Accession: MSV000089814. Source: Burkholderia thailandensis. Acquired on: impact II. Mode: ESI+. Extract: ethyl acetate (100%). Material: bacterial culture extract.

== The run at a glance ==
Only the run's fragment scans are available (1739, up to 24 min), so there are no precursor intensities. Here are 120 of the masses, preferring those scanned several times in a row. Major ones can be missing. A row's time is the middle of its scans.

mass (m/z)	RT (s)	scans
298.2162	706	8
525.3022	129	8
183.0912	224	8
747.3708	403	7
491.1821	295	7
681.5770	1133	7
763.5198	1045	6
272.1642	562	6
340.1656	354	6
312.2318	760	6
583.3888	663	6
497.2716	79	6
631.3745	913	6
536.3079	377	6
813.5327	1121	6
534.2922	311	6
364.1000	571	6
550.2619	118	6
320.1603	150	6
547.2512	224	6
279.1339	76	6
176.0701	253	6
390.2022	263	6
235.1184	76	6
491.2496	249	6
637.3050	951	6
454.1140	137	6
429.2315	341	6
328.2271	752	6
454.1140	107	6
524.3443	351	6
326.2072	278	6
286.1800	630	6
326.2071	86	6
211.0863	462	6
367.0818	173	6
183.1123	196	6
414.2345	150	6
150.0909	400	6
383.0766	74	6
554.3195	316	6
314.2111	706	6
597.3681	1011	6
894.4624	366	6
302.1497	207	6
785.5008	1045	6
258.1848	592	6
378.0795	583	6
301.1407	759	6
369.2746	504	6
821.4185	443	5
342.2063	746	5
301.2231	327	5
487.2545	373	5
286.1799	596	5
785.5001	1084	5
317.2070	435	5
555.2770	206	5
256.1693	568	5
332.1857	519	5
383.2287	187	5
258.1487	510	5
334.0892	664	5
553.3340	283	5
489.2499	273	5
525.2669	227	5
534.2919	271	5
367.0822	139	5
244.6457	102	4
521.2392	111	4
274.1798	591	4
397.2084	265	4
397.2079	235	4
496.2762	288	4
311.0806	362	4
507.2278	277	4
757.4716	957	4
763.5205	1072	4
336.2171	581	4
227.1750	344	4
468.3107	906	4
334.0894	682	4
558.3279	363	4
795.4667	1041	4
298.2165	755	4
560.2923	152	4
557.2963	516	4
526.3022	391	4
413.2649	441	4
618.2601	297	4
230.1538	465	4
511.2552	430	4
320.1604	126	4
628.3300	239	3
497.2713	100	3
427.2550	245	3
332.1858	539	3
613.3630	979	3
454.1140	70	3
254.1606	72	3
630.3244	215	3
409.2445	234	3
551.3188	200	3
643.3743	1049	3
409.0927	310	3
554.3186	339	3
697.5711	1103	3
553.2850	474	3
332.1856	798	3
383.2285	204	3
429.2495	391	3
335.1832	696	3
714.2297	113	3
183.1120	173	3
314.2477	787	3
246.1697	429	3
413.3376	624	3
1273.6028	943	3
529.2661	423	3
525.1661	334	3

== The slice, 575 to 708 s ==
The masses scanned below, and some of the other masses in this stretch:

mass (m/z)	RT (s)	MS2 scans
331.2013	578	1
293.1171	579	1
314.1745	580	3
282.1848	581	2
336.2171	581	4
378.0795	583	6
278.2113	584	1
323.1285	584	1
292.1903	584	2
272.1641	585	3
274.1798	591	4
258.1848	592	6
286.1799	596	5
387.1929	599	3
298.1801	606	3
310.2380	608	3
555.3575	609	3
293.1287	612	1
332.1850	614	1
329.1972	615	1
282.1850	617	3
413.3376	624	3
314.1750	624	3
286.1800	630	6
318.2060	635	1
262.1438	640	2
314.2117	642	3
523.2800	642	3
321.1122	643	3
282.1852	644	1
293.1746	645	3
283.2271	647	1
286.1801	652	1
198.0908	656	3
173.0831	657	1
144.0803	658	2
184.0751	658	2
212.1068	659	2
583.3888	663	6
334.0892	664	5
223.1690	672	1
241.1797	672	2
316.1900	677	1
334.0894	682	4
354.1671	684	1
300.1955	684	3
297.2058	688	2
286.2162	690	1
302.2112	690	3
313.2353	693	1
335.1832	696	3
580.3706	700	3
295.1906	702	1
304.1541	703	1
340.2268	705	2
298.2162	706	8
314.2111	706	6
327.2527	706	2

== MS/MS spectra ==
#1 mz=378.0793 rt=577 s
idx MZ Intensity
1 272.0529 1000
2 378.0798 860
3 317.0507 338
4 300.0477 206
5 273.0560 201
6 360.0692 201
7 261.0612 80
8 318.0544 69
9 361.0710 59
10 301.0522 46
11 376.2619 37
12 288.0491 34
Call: Best formula C15H17NO9 as [M+Na]+; not identified further.
Peak assignments:
- m/z 272.0529 C12H11NNaO5+
- m/z 300.0477 C13H11NNaO6+
- m/z 360.0692 C15H15NNaO8+
- m/z 378.0798 C15H17NNaO9+ precursor

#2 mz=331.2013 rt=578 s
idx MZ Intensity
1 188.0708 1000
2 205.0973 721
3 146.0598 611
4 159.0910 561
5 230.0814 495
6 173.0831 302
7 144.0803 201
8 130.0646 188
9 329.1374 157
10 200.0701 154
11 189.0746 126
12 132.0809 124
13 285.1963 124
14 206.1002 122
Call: [M+H]+ of C19H26N2O3, probably Trp-C8:0, CCCCCCCC(=O)NC(Cc1c[nH]c2ccccc12)C(=O)O. Class: Carboxylic acids and derivatives.
Peak assignments:
- m/z 130.0646 C9H8N+ indolylmethyl (quinolinium)
- m/z 132.0809 C9H10N+ from *Cc1c[nH]c2ccccc12
- m/z 144.0803 C10H10N+
- m/z 146.0598 C9H8NO+
- m/z 159.0910 C10H11N2+ tryptophan immonium
- m/z 173.0831 C11H11NO+•
- m/z 188.0708 C11H10NO2+ from *C(Cc1c[nH]c2ccccc12)C(=O)O
- m/z 200.0701 C12H10NO2+
- m/z 205.0973 C11H13N2O2+ from *NC(Cc1c[nH]c2ccccc12)C(=O)O
- m/z 230.0814 C13H12NO3+
- m/z 285.1963 C18H25N2O+
Candidates for C19H26N2O3 [M+H]+, with the chance of each:
- Trp-C8:0, CCCCCCCC(=O)NC(Cc1c[nH]c2ccccc12)C(=O)O: 84%
- other: 16%

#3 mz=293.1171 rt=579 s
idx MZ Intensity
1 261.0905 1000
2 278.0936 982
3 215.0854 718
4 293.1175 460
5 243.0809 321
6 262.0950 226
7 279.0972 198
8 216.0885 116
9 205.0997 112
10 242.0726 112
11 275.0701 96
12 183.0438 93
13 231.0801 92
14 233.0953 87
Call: Ion C19H17O3+, likely [M+H]+ of C19H16O3; structure open. Class: Benzene and substituted derivatives.
Peak assignments:
- m/z 183.0438 C12H7O2+
- m/z 205.0997 C16H13+
- m/z 215.0854 C17H11+
- m/z 231.0801 C17H11O+
- m/z 233.0953 C17H13O+
- m/z 242.0726 C18H10O+•
- m/z 261.0905 C18H13O2+
- m/z 278.0936 C18H14O3+•
- m/z 293.1175 C19H17O3+ precursor

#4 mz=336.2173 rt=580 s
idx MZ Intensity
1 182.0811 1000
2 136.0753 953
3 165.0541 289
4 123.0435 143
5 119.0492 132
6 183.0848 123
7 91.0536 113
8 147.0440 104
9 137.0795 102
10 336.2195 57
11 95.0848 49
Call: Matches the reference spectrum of C10:0 N-Acyl Tyrosine. Formula C19H29NO4, ion [M+H]+, structure CCCCCCCCCC(=O)NC(Cc1ccc(O)cc1)C(=O)O. (Organic acids and derivatives / Carboxylic acids and derivatives).
Peak assignments:
- m/z 91.0536 C7H7+ benzyl/tropylium
- m/z 95.0848 C7H11+
- m/z 119.0492 C8H7O+
- m/z 123.0435 C7H7O2+
- m/z 136.0753 C8H10NO+ tyrosine immonium
- m/z 147.0440 C9H7O2+
- m/z 165.0541 C9H9O3+ from *C(Cc1ccc(O)cc1)C(=O)O
- m/z 182.0811 C9H12NO3+ from *NC(Cc1ccc(O)cc1)C(=O)O
- m/z 336.2195 C19H30NO4+ precursor

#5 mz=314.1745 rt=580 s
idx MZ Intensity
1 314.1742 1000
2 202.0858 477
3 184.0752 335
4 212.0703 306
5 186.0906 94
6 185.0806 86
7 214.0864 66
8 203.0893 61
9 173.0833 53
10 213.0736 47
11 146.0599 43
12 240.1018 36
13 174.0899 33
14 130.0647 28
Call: The ion is best explained as C19H24NO3+.
Peak assignments:
- m/z 130.0647 C9H8N+
- m/z 146.0599 C9H8NO+
- m/z 173.0833 C11H11NO+•
- m/z 174.0899 C11H12NO+
- m/z 184.0752 C12H10NO+
- m/z 186.0906 C12H12NO+
- m/z 202.0858 C12H12NO2+
- m/z 212.0703 C13H10NO2+
- m/z 214.0864 C13H12NO2+
- m/z 240.1018 C15H14NO2+
- m/z 314.1742 C19H24NO3+ precursor

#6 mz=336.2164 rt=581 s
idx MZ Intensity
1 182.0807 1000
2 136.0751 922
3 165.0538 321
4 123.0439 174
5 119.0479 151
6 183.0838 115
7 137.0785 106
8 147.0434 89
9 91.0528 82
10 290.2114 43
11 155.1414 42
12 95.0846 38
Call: Level 2: C10:0 N-Acyl Tyrosine | C19H29NO4 | [M+H]+ | CCCCCCCCCC(=O)NC(Cc1ccc(O)cc1)C(=O)O. Compound class: Organic acids and derivatives / Carboxylic acids and derivatives.
Peak assignments:
- m/z 95.0846 C7H11+
- m/z 119.0479 C8H7O+
- m/z 123.0439 C7H7O2+
- m/z 136.0751 C8H10NO+ tyrosine immonium
- m/z 147.0434 C9H7O2+
- m/z 165.0538 C9H9O3+ from *C(Cc1ccc(O)cc1)C(=O)O
- m/z 182.0807 C9H12NO3+ from *NC(Cc1ccc(O)cc1)C(=O)O
- m/z 290.2114 C18H28NO2+

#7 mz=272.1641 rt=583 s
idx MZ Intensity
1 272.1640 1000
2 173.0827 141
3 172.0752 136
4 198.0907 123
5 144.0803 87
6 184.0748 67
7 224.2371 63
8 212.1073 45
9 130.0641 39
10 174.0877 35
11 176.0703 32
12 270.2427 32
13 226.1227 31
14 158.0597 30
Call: [M+H]+ of HMHQ-N-oxide:db (C17H21NO2); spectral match. CCCCC=CCc1c(C)c(O)c2ccccc2[n+]1[O-].
Peak assignments:
- m/z 130.0641 C9H8N+
- m/z 144.0803 C10H10N+
- m/z 158.0597 C10H8NO+
- m/z 172.0752 C11H10NO+
- m/z 173.0827 C11H11NO+•
- m/z 176.0703 C10H10NO2+ from *c1c(C)c(O)c2ccccc2[n+]1[O-]
- m/z 184.0748 C12H10NO+
- m/z 198.0907 C13H12NO+
- m/z 226.1227 C15H16NO+
- m/z 272.1640 C17H22NO2+ precursor

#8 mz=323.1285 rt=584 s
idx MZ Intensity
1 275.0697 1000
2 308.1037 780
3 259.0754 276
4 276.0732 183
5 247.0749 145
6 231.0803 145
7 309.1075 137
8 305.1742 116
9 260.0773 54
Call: Ion C20H19O4+, likely [M+H]+ of C20H18O4; structure open. Class: Benzene and substituted derivatives.
Peak assignments:
- m/z 231.0803 C17H11O+
- m/z 247.0749 C17H11O2+
- m/z 259.0754 C18H11O2+
- m/z 275.0697 C18H11O3+
- m/z 308.1037 C19H16O4+•
Candidates for C20H18O4 [M+H]+, with the chance of each:
- 4''-Deoxyterphenyllin, COc1cc(-c2ccccc2)c(OC)c(O)c1-c1ccc(O)cc1: 9%
- 2,5-dimethoxy-3,6-diphenylbenzene-1,4-diol, COc1c(O)c(-c2ccccc2)c(OC)c(O)c1-c1ccccc1: 9%
- 4,6-dimethoxy-2,5-diphenylbenzene-1,3-diol, COc1c(O)c(-c2ccccc2)c(O)c(OC)c1-c1ccccc1: 7%
- 3-(4-hydroxyphenyl)-2,5-dimethoxy-6-phenylphenol, COc1cc(-c2ccc(O)cc2)c(OC)c(O)c1-c1ccccc1: 6%
- other: 69%

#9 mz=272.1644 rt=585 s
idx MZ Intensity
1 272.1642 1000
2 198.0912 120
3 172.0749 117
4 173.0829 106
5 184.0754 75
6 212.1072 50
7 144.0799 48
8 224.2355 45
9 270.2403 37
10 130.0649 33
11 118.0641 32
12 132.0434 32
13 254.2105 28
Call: Level 3: C17H21NO2 | [M+H]+ | HMHQ-N-oxide:db or isomer | CCCCC=CCc1c(C)c(O)c2ccccc2[n+]1[O-].
Peak assignments:
- m/z 118.0641 C8H8N+
- m/z 130.0649 C9H8N+
- m/z 132.0434 C8H6NO+
- m/z 144.0799 C10H10N+
- m/z 172.0749 C11H10NO+
- m/z 173.0829 C11H11NO+•
- m/z 184.0754 C12H10NO+
- m/z 198.0912 C13H12NO+
- m/z 212.1072 C14H14NO+
- m/z 272.1642 C17H22NO2+ precursor

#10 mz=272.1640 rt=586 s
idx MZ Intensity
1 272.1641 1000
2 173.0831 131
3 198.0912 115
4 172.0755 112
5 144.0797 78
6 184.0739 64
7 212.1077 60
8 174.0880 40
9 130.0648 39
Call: C17H21NO2, [M+H]+: HMHQ-N-oxide:db or an isomer (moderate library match). CCCCC=CCc1c(C)c(O)c2ccccc2[n+]1[O-].
Peak assignments:
- m/z 130.0648 C9H8N+
- m/z 144.0797 C10H10N+
- m/z 172.0755 C11H10NO+
- m/z 173.0831 C11H11NO+•
- m/z 198.0912 C13H12NO+
- m/z 272.1641 C17H22NO2+ precursor

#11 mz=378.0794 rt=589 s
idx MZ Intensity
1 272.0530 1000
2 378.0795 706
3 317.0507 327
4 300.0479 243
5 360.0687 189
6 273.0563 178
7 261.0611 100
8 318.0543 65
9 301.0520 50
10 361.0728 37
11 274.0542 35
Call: Ion C15H17NNaO9+; neutral C15H17NO9, RDBE 8; structure open.
Peak assignments:
- m/z 272.0530 C12H11NNaO5+
- m/z 300.0479 C13H11NNaO6+
- m/z 360.0687 C15H15NNaO8+
- m/z 378.0795 C15H17NNaO9+ precursor

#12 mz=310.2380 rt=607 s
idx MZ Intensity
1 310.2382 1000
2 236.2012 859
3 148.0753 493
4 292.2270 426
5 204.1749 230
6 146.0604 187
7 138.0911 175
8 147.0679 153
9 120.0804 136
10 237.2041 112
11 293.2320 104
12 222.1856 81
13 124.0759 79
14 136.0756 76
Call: The ion is C18H32NO3+.
Peak assignments:
- m/z 120.0804 C8H10N+
- m/z 124.0759 C7H10NO+
- m/z 136.0756 C8H10NO+
- m/z 138.0911 C8H12NO+
- m/z 146.0604 C9H8NO+
- m/z 147.0679 C9H9NO+•
- m/z 148.0753 C9H10NO+
- m/z 204.1749 C14H22N+
- m/z 292.2270 C18H30NO2+
- m/z 310.2382 C18H32NO3+ precursor

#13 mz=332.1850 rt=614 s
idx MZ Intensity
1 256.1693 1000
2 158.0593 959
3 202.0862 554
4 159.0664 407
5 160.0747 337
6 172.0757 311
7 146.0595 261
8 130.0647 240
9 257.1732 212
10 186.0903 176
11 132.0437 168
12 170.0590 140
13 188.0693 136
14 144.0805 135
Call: Ion formula probably C19H26NO4+. This ion alone may not settle the call.
Peak assignments:
- m/z 130.0647 C9H8N+
- m/z 132.0437 C8H6NO+
- m/z 144.0805 C10H10N+
- m/z 146.0595 C9H8NO+
- m/z 158.0593 C10H8NO+
- m/z 159.0664 C10H9NO+•
- m/z 160.0747 C10H10NO+
- m/z 170.0590 C11H8NO+
- m/z 172.0757 C11H10NO+
- m/z 186.0903 C12H12NO+
- m/z 188.0693 C11H10NO2+
- m/z 202.0862 C12H12NO2+
- m/z 256.1693 C17H22NO+

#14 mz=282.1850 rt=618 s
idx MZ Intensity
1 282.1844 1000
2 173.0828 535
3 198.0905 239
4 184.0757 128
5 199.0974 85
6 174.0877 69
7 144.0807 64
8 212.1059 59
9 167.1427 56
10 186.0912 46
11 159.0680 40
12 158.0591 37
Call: Ion C19H24NO+, likely [M+H]+ of C19H23NO; structure open. Class: Quinolines and derivatives.
Peak assignments:
- m/z 144.0807 C10H10N+
- m/z 158.0591 C10H8NO+
- m/z 167.1427 C11H19O+
- m/z 173.0828 C11H11NO+•
- m/z 184.0757 C12H10NO+
- m/z 186.0912 C12H12NO+
- m/z 198.0905 C13H12NO+
- m/z 212.1059 C14H14NO+
- m/z 282.1844 C19H24NO+ precursor
Candidates for C19H23NO [M+H]+, with the chance of each:
- 3-methyl-2-[(1E,3E)-nona-1,3-dienyl]-1H-quinolin-4-one, CCCCCC=CC=Cc1[nH]c2ccccc2c(=O)c1C: 13%
- 2-[(2E)-3,7-dimethylocta-2,6-dienyl]-1H-quinolin-4-one, CC(C)=CCCC(C)=CCc1cc(=O)c2ccccc2[nH]1: 6%
- CCC=CCCC1CCc2cc(=O)c3ccccc3n2C1: 5%
- CCC=CCC=CCCc1cc(=O)c2ccccc2n1C (in silico): 3%
- other: 73%

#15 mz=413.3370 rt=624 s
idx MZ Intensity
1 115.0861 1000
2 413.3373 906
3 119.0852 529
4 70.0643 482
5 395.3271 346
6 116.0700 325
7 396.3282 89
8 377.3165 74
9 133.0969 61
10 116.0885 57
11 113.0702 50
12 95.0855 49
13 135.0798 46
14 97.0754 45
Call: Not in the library, but it fragments like FA 16:1 amide of ornithine offset by +44.0262 = +C2H4O. Formula C23H44N2O4, [M+H]+. The link is tentative.
Peak assignments:
- m/z 70.0643 C4H8N+
- m/z 95.0855 C7H11+
- m/z 97.0754 C5H9N2+
- m/z 115.0861 C5H11N2O+
- m/z 116.0700 C5H10NO2+
- m/z 119.0852 C9H11+
- m/z 133.0969 C5H13N2O2+
- m/z 135.0798 C9H11O+
- m/z 377.3165 C23H41N2O2+
- m/z 395.3271 C23H43N2O3+
- m/z 413.3373 C23H45N2O4+ precursor

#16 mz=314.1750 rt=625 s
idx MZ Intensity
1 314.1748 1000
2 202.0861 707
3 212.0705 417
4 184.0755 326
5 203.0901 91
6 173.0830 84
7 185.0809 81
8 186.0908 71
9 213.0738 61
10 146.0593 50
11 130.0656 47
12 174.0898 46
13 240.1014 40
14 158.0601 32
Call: Formula candidates: C19H24NO3+ 0.89. If C19H24NO3+: fragment formulas: 240.1014 C15H14NO2+, 212.0705 C13H10NO2+, 202.0861 C12H12NO2+, 186.0908 C12H12NO+, 184.0755 C12H10NO+, 174.0898 C11H12NO+, 158.0601 C10H8NO+, 146.0593 C9H8NO+, 130.0656 C9H8N+.

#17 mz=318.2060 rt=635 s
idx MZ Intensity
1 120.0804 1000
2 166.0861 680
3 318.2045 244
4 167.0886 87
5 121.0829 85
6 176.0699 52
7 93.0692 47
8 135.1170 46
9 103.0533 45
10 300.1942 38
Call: The ion is C19H28NO3+. Class: Carboxylic acids and derivatives.
Peak assignments:
- m/z 93.0692 C7H9+
- m/z 103.0533 C8H7+
- m/z 120.0804 C8H10N+
- m/z 135.1170 C10H15+
- m/z 166.0861 C9H12NO2+
- m/z 176.0699 C10H10NO2+
- m/z 318.2045 C19H28NO3+ precursor

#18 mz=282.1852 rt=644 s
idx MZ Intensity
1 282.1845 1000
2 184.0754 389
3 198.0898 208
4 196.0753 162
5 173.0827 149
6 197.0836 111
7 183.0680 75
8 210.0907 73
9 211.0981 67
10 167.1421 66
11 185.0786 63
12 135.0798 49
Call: Level 4: C19H24NO+.
Peak assignments:
- m/z 135.0798 C9H11O+
- m/z 167.1421 C11H19O+
- m/z 173.0827 C11H11NO+•
- m/z 183.0680 C12H9NO+•
- m/z 184.0754 C12H10NO+
- m/z 196.0753 C13H10NO+
- m/z 197.0836 C13H11NO+•
- m/z 198.0898 C13H12NO+
- m/z 210.0907 C14H12NO+
- m/z 211.0981 C14H13NO+•
- m/z 282.1845 C19H24NO+ precursor

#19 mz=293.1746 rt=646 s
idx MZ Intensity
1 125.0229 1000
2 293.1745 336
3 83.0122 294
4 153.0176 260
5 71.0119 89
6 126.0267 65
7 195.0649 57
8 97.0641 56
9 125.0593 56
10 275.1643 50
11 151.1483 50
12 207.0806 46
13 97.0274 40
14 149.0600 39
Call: The ion is C17H25O4+.
Peak assignments:
- m/z 71.0119 C3H3O2+
- m/z 83.0122 C4H3O2+
- m/z 97.0274 C5H5O2+
- m/z 97.0641 C6H9O+
- m/z 125.0229 C6H5O3+
- m/z 125.0593 C7H9O2+
- m/z 151.1483 C11H19+
- m/z 153.0176 C7H5O4+
- m/z 195.0649 C10H11O4+
- m/z 275.1643 C17H23O3+
- m/z 293.1745 C17H25O4+ precursor

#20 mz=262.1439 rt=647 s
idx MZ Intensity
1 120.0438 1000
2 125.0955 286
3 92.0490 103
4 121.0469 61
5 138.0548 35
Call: The ion is C15H20NO3+. Class: Benzene and substituted derivatives.
Peak assignments:
- m/z 92.0490 C6H6N+
- m/z 120.0438 C7H6NO+
- m/z 125.0955 C8H13O+

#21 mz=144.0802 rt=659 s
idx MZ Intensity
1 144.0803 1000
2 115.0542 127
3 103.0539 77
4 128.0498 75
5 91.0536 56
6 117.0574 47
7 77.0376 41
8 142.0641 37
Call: The ion is C10H10N+. Class: Indoles and derivatives.
Peak assignments:
- m/z 77.0376 C6H5+
- m/z 91.0536 C7H7+
- m/z 103.0539 C8H7+
- m/z 115.0542 C9H7+
- m/z 117.0574 C8H7N+•
- m/z 128.0498 C9H6N+
- m/z 144.0803 C10H10N+ precursor

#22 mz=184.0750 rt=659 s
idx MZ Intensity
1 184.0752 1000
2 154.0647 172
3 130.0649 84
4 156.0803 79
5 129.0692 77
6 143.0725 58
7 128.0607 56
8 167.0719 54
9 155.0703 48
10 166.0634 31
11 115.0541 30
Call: The ion is C12H10NO+.
Peak assignments:
- m/z 115.0541 C9H7+
- m/z 128.0607 C10H8+•
- m/z 129.0692 C10H9+
- m/z 130.0649 C9H8N+
- m/z 143.0725 C10H9N+•
- m/z 154.0647 C11H8N+
- m/z 156.0803 C11H10N+
- m/z 167.0719 C12H9N+•
- m/z 184.0752 C12H10NO+ precursor

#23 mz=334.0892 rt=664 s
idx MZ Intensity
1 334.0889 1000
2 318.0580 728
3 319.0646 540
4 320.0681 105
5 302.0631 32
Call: Ion C20H16NO2S+, likely [M+H]+ of C20H15NO2S; structure open.
Peak assignments:
- m/z 302.0631 C19H12NOS+
- m/z 318.0580 C19H12NO2S+
- m/z 319.0646 C19H13NO2S+•
- m/z 334.0889 C20H16NO2S+ precursor

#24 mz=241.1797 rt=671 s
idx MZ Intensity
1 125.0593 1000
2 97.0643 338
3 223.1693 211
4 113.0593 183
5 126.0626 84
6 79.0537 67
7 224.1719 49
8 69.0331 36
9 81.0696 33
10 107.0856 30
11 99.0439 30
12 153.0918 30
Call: The ion is C14H25O3+.
Peak assignments:
- m/z 79.0537 C6H7+
- m/z 97.0643 C6H9O+
- m/z 113.0593 C6H9O2+
- m/z 125.0593 C7H9O2+
- m/z 223.1693 C14H23O2+

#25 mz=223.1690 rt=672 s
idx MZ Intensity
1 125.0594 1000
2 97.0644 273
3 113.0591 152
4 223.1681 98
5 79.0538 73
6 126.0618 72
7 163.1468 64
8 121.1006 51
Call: The ion is C14H23O2+.
Peak assignments:
- m/z 79.0538 C6H7+
- m/z 97.0644 C6H9O+
- m/z 113.0591 C6H9O2+
- m/z 121.1006 C9H13+
- m/z 125.0594 C7H9O2+
- m/z 163.1468 C12H19+
- m/z 223.1681 C14H23O2+ precursor

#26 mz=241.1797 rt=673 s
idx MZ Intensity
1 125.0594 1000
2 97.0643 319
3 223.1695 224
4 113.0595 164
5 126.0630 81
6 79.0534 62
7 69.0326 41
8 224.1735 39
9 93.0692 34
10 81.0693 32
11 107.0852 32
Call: The ion is C14H25O3+.
Peak assignments:
- m/z 69.0326 C4H5O+
- m/z 79.0534 C6H7+
- m/z 97.0643 C6H9O+
- m/z 113.0595 C6H9O2+
- m/z 125.0594 C7H9O2+
- m/z 223.1695 C14H23O2+

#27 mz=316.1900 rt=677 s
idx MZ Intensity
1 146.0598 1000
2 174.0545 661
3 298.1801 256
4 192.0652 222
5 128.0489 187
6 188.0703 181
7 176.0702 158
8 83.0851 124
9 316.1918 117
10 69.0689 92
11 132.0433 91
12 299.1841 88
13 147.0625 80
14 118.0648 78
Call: Ion C19H26NO3+, likely [M+H]+ of C19H25NO3; structure open.
Peak assignments:
- m/z 69.0689 C5H9+
- m/z 83.0851 C6H11+
- m/z 118.0648 C8H8N+
- m/z 128.0489 C9H6N+
- m/z 132.0433 C8H6NO+
- m/z 146.0598 C9H8NO+
- m/z 174.0545 C10H8NO2+
- m/z 176.0702 C10H10NO2+
- m/z 188.0703 C11H10NO2+
- m/z 192.0652 C10H10NO3+
- m/z 298.1801 C19H24NO2+
- m/z 316.1918 C19H26NO3+ precursor

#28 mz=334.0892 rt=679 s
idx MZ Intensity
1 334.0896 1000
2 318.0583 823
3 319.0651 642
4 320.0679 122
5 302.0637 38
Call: Ion C20H16NO2S+, likely [M+H]+ of C20H15NO2S; structure open.
Peak assignments:
- m/z 302.0637 C19H12NOS+
- m/z 318.0583 C19H12NO2S+
- m/z 319.0651 C19H13NO2S+•
- m/z 334.0896 C20H16NO2S+ precursor

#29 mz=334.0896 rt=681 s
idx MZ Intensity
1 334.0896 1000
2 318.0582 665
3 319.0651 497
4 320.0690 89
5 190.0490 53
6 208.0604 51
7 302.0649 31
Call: Ion C20H16NO2S+, likely [M+H]+ of C20H15NO2S; structure open.
Peak assignments:
- m/z 318.0582 C19H12NO2S+
- m/z 319.0651 C19H13NO2S+•
- m/z 334.0896 C20H16NO2S+ precursor

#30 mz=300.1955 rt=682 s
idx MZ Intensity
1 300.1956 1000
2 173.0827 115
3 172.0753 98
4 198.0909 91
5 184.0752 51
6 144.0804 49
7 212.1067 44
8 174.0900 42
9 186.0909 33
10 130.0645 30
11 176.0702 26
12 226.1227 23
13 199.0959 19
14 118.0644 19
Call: Level 2: C19H25NO2 | [M+H]+ | C(=CCCCCCC)Cc1c(C)c(O)c2ccccc2[n+]1[O-].
Peak assignments:
- m/z 118.0644 C8H8N+
- m/z 130.0645 C9H8N+
- m/z 144.0804 C10H10N+
- m/z 172.0753 C11H10NO+
- m/z 173.0827 C11H11NO+•
- m/z 174.0900 C11H12NO+
- m/z 176.0702 C10H10NO2+ from *c1c(C)c(O)c2ccccc2[n+]1[O-]
- m/z 184.0752 C12H10NO+
- m/z 186.0909 C12H12NO+
- m/z 198.0909 C13H12NO+
- m/z 212.1067 C14H14NO+
- m/z 226.1227 C15H16NO+
- m/z 300.1956 C19H26NO2+ precursor

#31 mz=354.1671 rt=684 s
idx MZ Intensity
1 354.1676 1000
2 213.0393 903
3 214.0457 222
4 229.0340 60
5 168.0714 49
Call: Ion formula probably C19H25NNaO4+.
Peak assignments:
- m/z 213.0393 C10H8NNaO3+•
- m/z 354.1676 C19H25NNaO4+ precursor

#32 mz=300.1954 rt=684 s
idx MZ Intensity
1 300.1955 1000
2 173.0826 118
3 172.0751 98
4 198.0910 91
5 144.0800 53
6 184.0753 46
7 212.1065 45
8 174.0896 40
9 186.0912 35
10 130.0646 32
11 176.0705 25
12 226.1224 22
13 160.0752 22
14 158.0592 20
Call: [M+H]+ of C19H25NO2; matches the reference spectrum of CCCCCCC=CCc1c(C)c(O)c2ccccc2[n+]1[O-].
Peak assignments:
- m/z 130.0646 C9H8N+
- m/z 144.0800 C10H10N+
- m/z 158.0592 C10H8NO+
- m/z 160.0752 C10H10NO+
- m/z 172.0751 C11H10NO+
- m/z 173.0826 C11H11NO+•
- m/z 176.0705 C10H10NO2+ from *c1c(C)c(O)c2ccccc2[n+]1[O-]
- m/z 184.0753 C12H10NO+
- m/z 186.0912 C12H12NO+
- m/z 198.0910 C13H12NO+
- m/z 212.1065 C14H14NO+
- m/z 226.1224 C15H16NO+
- m/z 300.1955 C19H26NO2+ precursor

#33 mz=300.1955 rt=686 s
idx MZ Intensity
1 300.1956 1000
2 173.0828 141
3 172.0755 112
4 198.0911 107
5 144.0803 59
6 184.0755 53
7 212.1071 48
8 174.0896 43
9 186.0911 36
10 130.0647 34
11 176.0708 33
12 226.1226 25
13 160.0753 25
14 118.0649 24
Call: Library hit: CCCCCCC=CCc1c(C)c(O)c2ccccc2[n+]1[O-]; C19H25NO2; [M+H]+.
Peak assignments:
- m/z 118.0649 C8H8N+
- m/z 130.0647 C9H8N+
- m/z 144.0803 C10H10N+
- m/z 160.0753 C10H10NO+
- m/z 172.0755 C11H10NO+
- m/z 173.0828 C11H11NO+•
- m/z 176.0708 C10H10NO2+ from *c1c(C)c(O)c2ccccc2[n+]1[O-]
- m/z 184.0755 C12H10NO+
- m/z 186.0911 C12H12NO+
- m/z 198.0911 C13H12NO+
- m/z 212.1071 C14H14NO+
- m/z 226.1226 C15H16NO+
- m/z 300.1956 C19H26NO2+ precursor

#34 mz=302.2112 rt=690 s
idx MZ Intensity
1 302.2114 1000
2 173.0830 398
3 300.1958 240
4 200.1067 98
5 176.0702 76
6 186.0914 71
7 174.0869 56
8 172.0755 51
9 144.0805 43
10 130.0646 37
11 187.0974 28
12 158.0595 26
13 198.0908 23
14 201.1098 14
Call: C19H27NO2, [M+H]+, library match (level 2). SMILES Cc1c(O)c2ccccc2[n+]([O-])c1CCCCCCCCC.
Peak assignments:
- m/z 130.0646 C9H8N+
- m/z 144.0805 C10H10N+
- m/z 158.0595 C10H8NO+
- m/z 172.0755 C11H10NO+
- m/z 173.0830 C11H11NO+•
- m/z 176.0702 C10H10NO2+ from *c1c(C)c(O)c2ccccc2[n+]1[O-]
- m/z 186.0914 C12H12NO+
- m/z 200.1067 C13H14NO+
- m/z 302.2114 C19H28NO2+ precursor

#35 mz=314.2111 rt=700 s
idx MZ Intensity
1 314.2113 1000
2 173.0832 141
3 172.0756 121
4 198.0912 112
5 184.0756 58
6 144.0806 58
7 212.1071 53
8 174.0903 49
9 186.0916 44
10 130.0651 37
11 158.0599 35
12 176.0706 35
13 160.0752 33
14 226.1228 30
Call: Ion C20H28NO2+; neutral C20H27NO2, RDBE 8; structure open.
Peak assignments:
- m/z 130.0651 C9H8N+
- m/z 144.0806 C10H10N+
- m/z 158.0599 C10H8NO+
- m/z 160.0752 C10H10NO+
- m/z 172.0756 C11H10NO+
- m/z 173.0832 C11H11NO+•
- m/z 174.0903 C11H12NO+
- m/z 176.0706 C10H10NO2+
- m/z 184.0756 C12H10NO+
- m/z 186.0916 C12H12NO+
- m/z 198.0912 C13H12NO+
- m/z 212.1071 C14H14NO+
- m/z 226.1228 C15H16NO+
- m/z 314.2113 C20H28NO2+ precursor

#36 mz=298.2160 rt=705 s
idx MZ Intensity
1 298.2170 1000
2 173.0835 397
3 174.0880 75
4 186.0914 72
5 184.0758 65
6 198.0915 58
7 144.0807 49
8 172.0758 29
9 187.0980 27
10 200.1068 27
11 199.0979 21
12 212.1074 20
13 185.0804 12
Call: Ion C20H28NO+, likely [M+H]+ of C20H27NO; structure open. Class: Quinolines and derivatives.
Peak assignments:
- m/z 144.0807 C10H10N+
- m/z 172.0758 C11H10NO+
- m/z 173.0835 C11H11NO+•
- m/z 184.0758 C12H10NO+
- m/z 186.0914 C12H12NO+
- m/z 198.0915 C13H12NO+
- m/z 200.1068 C13H14NO+
- m/z 298.2170 C20H28NO+ precursor
Candidates for C20H27NO [M+H]+, with the chance of each:
- 2-dec-2-enyl-3-methyl-1H-quinolin-4-one, CCCCCCCC=CCc1[nH]c2ccccc2c(=O)c1C (in silico): 8%
- 3-ethyl-2-non-2-enyl-1H-quinolin-4-one, CCCCCCC=CCc1[nH]c2ccccc2c(=O)c1CC: 7%
- 1,3-dimethyl-2-[(E)-non-2-enyl]quinolin-4-one, CCCCCCC=CCc1c(C)c(=O)c2ccccc2n1C: 4%
- other: 81%

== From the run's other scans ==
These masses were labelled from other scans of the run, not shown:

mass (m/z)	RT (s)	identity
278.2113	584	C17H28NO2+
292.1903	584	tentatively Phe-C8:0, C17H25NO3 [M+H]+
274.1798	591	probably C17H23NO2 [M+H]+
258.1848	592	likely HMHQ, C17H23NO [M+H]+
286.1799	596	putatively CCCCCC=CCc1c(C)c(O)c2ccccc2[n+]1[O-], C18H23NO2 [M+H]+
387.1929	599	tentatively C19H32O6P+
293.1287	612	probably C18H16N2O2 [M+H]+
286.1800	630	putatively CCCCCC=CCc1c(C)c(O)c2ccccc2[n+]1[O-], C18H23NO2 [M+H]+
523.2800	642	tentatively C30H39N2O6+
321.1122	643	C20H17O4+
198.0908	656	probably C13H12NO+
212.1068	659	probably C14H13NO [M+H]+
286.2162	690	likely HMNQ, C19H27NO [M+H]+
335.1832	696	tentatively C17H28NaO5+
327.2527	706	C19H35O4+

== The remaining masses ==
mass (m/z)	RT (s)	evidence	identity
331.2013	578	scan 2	likely Trp-C8:0, C19H26N2O3 [M+H]+
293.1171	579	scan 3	probably C19H16O3 [M+H]+
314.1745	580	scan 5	C19H24NO3+
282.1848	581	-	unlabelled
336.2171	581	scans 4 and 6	putatively C10:0 N-Acyl Tyrosine, C19H29NO4 [M+H]+
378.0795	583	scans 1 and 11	probably C15H17NO9 [M+Na]+
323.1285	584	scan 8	probably C20H18O4 [M+H]+
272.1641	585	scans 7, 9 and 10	putatively HMHQ-N-oxide:db, C17H21NO2 [M+H]+
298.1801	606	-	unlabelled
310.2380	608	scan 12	C18H32NO3+
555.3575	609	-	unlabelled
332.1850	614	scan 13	tentatively C19H26NO4+
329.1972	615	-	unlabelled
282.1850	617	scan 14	probably C19H23NO [M+H]+
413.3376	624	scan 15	probably C23H44N2O4 [M+H]+
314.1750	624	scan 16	unlabelled
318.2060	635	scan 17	C19H28NO3+
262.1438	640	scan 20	C15H20NO3+
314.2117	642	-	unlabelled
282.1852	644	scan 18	C19H24NO+
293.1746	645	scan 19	C17H25O4+
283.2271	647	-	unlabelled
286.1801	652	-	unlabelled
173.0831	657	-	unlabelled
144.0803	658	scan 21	C10H10N+
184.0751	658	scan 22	C12H10NO+
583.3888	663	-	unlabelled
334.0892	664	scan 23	probably C20H15NO2S [M+H]+
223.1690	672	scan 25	C14H23O2+
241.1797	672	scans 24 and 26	C14H25O3+
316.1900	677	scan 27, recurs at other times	probably C19H25NO3 [M+H]+ (perhaps background, or a peak's tail)
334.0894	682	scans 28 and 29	probably C20H15NO2S [M+H]+
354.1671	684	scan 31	tentatively C19H25NNaO4+
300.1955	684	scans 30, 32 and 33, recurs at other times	putatively CCCCCCC=CCc1c(C)c(O)c2ccccc2[n+]1[O-], C19H25NO2 [M+H]+ (perhaps background, or a peak's tail)
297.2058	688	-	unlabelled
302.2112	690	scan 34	putatively CCCCCCCCCc1c(C)c(O)c2ccccc2[n+]1[O-], C19H27NO2 [M+H]+
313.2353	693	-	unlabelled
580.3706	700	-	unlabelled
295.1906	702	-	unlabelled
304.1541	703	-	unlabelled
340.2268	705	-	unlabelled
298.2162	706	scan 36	probably C20H27NO [M+H]+
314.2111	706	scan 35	C20H28NO2+